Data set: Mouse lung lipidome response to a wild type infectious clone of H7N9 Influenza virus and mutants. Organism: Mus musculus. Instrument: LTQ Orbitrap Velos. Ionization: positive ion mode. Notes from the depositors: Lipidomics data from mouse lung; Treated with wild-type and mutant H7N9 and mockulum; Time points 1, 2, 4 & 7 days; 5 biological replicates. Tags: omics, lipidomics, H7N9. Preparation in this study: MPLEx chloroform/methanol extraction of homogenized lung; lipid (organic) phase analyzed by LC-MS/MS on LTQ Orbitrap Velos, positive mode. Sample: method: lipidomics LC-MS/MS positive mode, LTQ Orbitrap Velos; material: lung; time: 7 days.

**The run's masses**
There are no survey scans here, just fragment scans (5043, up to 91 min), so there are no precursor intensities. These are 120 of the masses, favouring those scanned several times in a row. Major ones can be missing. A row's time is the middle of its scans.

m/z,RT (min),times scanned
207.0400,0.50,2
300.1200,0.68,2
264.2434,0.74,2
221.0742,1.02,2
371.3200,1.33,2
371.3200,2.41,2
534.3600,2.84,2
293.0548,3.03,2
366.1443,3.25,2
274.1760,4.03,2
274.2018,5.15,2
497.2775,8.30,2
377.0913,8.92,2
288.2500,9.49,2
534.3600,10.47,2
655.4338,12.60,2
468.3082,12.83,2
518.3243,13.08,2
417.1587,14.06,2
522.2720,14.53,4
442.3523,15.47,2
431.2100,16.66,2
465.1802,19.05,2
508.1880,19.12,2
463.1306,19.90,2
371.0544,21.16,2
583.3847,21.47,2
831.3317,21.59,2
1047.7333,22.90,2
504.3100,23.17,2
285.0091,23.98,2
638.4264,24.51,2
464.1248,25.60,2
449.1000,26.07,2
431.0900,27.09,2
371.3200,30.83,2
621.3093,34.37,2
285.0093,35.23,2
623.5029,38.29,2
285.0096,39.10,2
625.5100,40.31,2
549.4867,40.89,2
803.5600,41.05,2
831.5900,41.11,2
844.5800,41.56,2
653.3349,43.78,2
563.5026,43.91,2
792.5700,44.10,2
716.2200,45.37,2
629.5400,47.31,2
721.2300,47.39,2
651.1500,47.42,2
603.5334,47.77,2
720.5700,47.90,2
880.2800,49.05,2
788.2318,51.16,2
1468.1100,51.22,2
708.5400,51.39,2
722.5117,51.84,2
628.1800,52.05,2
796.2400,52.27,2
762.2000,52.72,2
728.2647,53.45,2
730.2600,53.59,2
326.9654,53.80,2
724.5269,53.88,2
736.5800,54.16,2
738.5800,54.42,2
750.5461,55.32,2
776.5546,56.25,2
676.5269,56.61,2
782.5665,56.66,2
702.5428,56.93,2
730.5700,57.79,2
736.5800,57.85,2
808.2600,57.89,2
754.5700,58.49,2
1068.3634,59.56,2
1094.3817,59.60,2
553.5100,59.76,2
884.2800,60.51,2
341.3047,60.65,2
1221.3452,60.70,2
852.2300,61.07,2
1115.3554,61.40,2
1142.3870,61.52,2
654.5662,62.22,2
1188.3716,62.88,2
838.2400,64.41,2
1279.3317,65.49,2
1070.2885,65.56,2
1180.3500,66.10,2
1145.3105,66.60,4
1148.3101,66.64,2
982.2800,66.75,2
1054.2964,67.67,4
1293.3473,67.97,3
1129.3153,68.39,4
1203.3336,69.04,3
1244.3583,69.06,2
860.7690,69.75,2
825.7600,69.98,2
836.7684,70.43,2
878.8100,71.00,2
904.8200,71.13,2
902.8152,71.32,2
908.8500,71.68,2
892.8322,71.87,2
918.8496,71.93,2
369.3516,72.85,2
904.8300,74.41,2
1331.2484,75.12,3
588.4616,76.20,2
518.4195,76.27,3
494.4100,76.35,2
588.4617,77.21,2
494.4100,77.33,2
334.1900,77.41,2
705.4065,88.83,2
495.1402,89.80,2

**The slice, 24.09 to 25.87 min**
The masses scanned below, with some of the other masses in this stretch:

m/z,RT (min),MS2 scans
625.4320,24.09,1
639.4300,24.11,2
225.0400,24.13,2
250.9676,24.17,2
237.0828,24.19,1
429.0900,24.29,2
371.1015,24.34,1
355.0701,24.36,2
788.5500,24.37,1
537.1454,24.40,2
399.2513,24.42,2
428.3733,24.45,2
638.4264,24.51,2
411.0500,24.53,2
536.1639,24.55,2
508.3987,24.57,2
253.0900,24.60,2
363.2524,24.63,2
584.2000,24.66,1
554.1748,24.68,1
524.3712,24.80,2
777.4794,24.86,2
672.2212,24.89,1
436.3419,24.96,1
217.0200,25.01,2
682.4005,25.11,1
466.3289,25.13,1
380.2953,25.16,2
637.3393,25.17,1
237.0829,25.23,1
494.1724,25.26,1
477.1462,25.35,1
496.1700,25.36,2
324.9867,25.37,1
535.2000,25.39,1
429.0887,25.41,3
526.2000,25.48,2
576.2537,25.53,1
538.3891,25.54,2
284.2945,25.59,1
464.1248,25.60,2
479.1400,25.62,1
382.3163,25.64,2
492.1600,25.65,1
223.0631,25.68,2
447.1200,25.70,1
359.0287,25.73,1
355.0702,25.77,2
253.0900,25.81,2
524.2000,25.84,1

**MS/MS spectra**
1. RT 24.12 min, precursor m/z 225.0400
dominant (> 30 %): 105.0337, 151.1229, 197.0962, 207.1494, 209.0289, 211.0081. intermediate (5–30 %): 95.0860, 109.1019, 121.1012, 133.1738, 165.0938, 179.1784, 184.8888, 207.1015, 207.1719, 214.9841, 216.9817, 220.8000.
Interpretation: Not annotated.

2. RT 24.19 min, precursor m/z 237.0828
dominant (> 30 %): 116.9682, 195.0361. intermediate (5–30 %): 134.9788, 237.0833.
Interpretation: Likely inorganic or metal-containing ion.

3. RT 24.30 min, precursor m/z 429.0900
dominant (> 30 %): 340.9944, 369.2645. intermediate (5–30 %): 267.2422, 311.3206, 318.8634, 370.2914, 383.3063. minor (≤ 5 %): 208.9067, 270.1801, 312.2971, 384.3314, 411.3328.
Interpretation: Likely siloxane background ion. This scan alone may not settle the call.

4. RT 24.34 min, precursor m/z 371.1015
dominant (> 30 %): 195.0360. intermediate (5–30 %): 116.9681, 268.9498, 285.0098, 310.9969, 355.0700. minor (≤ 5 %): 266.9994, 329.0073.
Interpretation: Likely siloxane background ion. This scan alone may not settle the call.

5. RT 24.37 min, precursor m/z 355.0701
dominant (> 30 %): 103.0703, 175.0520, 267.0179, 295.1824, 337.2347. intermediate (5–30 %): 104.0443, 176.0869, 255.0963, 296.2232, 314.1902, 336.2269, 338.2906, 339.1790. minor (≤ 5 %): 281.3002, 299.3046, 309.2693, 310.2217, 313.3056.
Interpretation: Likely siloxane background ion. This scan alone may not settle the call.

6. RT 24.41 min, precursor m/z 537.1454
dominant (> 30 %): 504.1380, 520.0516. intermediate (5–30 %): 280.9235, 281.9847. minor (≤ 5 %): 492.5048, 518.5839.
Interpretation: Likely siloxane background ion. This scan alone may not settle the call.

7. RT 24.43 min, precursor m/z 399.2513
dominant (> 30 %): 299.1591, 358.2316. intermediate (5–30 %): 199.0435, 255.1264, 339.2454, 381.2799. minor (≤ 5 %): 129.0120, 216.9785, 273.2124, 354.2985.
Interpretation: Tentative composition C18H40O7P+. This scan alone may not settle the call. Some main peaks are unassigned, so the spectrum may be mixed.

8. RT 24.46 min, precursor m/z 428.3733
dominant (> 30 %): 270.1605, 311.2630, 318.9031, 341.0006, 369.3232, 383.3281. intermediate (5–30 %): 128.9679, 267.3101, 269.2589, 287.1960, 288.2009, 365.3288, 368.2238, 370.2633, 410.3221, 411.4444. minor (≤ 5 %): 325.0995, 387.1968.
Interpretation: Tentative composition C25H50NO4+. Some main peaks are unassigned, so the spectrum may be mixed.

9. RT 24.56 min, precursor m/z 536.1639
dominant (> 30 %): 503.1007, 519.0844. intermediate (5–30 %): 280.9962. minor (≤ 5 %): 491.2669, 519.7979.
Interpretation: Likely siloxane background ion. This scan alone may not settle the call.

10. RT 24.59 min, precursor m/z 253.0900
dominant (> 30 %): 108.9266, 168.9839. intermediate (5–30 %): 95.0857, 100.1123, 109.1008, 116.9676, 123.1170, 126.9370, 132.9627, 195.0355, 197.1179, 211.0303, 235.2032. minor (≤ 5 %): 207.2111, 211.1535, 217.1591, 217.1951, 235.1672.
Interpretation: By mass alone: 123.1170 C9H15+, 109.1008 C8H13+, 95.0857 C7H11+.

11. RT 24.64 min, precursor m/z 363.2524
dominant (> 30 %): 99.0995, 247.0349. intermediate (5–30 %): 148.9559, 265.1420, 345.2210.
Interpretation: Composition C22H35O4+; not identified further. This scan alone may not settle the call. Some main peaks are unassigned, so the spectrum may be mixed.

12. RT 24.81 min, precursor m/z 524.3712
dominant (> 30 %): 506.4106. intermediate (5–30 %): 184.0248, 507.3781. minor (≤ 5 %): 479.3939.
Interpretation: Tentative composition C26H55NO7P+. Some main peaks are unassigned, so the spectrum may be mixed.

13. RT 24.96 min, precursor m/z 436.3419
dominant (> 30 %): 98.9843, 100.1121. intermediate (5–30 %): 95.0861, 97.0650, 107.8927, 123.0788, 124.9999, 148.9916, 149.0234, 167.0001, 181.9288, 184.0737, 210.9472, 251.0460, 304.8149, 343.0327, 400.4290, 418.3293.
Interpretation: By mass alone: 100.1121 C6H14N+, 97.0650 C6H9O+, 95.0861 C7H11+.

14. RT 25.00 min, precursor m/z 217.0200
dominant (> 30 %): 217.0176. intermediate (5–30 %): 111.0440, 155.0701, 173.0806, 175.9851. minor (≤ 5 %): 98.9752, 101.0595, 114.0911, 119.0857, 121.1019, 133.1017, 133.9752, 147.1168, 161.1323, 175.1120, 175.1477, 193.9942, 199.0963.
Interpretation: Unassigned.

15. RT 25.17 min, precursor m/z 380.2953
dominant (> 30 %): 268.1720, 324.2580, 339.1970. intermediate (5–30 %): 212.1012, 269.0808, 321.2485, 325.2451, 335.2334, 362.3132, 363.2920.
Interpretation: Composition C26H38NO+; not identified further. This scan alone may not settle the call.

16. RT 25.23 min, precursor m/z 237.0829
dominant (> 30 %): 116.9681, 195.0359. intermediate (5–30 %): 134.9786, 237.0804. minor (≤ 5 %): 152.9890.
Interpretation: Likely inorganic or metal-containing ion.

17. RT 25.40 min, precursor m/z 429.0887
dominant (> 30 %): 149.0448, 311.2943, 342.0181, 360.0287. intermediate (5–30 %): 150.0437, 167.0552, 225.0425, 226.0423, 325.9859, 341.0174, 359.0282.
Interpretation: Likely siloxane background ion. This scan alone may not settle the call.

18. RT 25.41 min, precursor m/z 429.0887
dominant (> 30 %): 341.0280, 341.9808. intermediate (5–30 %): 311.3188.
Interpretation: Likely siloxane background ion. This scan alone may not settle the call.

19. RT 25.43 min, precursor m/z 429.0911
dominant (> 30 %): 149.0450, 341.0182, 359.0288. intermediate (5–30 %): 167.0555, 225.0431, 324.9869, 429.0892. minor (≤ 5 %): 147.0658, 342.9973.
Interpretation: Likely siloxane background ion.

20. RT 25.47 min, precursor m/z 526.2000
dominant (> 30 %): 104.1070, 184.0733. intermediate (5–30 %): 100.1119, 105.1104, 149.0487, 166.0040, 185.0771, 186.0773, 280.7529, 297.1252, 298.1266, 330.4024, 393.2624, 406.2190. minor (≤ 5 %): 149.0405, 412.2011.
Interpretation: By mass alone: 104.1070 C5H14NO+, 100.1119 C6H14N+. Possible markers: 104.1070 (choline).

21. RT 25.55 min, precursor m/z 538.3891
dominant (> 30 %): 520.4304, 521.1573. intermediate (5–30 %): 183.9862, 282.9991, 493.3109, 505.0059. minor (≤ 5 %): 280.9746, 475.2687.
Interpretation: Tentative composition C27H57NO7P+. This scan alone may not settle the call. Some main peaks are unassigned, so the spectrum may be mixed.

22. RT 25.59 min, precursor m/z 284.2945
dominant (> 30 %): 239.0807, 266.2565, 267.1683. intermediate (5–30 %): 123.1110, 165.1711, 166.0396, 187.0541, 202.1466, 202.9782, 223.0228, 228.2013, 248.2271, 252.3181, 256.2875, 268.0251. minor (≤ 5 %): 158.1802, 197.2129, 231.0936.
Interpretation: Tentative composition C18H38NO+.

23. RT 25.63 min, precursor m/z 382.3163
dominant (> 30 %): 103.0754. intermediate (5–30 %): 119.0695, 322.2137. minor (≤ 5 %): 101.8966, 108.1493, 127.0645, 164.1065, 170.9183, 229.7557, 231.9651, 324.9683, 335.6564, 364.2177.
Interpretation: By mass alone: 119.0695 C5H11O3+, 103.0754 C5H11O2+.

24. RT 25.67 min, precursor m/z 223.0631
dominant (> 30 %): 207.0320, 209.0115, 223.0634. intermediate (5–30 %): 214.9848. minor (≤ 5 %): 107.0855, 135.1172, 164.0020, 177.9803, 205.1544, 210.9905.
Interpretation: Likely siloxane background ion.

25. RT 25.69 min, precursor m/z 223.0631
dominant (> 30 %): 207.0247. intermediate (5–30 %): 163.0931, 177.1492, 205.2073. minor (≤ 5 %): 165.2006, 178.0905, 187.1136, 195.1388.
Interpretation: Likely siloxane background ion. This scan alone may not settle the call.

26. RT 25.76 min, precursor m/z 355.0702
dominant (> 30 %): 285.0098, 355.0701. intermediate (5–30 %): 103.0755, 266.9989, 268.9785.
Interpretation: Likely siloxane background ion.

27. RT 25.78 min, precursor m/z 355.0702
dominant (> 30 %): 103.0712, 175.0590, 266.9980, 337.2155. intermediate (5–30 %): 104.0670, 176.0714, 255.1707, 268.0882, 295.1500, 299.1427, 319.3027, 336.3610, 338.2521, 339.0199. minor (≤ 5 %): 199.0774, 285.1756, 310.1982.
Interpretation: Likely siloxane background ion. This scan alone may not settle the call.

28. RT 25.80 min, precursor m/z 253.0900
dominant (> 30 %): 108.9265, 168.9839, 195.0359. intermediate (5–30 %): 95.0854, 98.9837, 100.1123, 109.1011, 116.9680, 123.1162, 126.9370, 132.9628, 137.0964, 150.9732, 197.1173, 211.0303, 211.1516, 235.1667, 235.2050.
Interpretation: By mass alone: 137.0964 C9H13O+, 123.1162 C9H15+, 109.1011 C8H13+, 95.0854 C7H11+.

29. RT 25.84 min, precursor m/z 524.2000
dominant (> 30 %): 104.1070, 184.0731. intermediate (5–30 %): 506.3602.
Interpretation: Candidate ion formulas, none certain: C25H31N3NaO8+, score 0.20; C22H35KN3O9+, score 0.12. By mass alone: 104.1070 C5H14NO+. Possible markers: 104.1070 (choline).

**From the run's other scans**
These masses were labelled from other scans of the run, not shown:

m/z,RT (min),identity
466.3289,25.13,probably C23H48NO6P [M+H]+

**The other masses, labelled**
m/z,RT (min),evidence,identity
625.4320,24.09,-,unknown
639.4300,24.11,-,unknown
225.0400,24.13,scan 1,unknown
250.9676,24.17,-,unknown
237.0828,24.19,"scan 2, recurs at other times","probably an inorganic or metal-containing ion (perhaps background, or a peak's tail)"
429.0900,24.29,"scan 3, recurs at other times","probably a siloxane background ion (perhaps background, or a peak's tail)"
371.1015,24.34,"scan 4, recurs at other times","probably a siloxane background ion (perhaps background, or a peak's tail)"
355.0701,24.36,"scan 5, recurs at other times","probably a siloxane background ion (perhaps background, or a peak's tail)"
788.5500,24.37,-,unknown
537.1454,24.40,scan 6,probably a siloxane background ion
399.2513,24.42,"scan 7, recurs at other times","tentatively C18H40O7P+ (the spectrum may be mixed) (perhaps background, or a peak's tail)"
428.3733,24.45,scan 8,tentatively C25H50NO4+ (the spectrum may be mixed)
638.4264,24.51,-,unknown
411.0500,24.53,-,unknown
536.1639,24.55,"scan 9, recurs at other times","probably a siloxane background ion (perhaps background, or a peak's tail)"
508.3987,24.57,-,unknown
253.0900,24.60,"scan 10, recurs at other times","unknown (perhaps background, or a peak's tail)"
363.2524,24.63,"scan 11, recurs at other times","probably C22H35O4+ (the spectrum may be mixed) (perhaps background, or a peak's tail)"
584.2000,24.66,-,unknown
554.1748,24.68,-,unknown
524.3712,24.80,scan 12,tentatively C26H55NO7P+ (the spectrum may be mixed)
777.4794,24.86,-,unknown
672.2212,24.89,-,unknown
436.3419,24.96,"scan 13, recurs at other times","unknown (perhaps background, or a peak's tail)"
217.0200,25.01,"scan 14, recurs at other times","unknown (perhaps background, or a peak's tail)"
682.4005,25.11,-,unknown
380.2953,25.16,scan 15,probably C26H38NO+
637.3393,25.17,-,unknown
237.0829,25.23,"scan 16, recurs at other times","probably an inorganic or metal-containing ion (perhaps background, or a peak's tail)"
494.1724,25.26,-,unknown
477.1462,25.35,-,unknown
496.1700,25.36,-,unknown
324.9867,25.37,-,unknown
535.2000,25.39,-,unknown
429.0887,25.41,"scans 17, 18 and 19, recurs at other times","probably a siloxane background ion (perhaps background, or a peak's tail)"
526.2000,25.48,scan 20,unknown
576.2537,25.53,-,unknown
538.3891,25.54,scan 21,tentatively C27H57NO7P+ (the spectrum may be mixed)
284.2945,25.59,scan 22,tentatively C18H38NO+
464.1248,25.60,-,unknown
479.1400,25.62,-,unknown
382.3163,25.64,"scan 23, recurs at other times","unknown (perhaps background, or a peak's tail)"
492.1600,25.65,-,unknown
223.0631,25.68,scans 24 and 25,probably a siloxane background ion
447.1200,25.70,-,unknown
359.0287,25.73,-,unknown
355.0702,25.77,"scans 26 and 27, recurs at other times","probably a siloxane background ion (perhaps background, or a peak's tail)"
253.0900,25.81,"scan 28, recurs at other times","unknown (perhaps background, or a peak's tail)"
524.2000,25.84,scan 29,unknown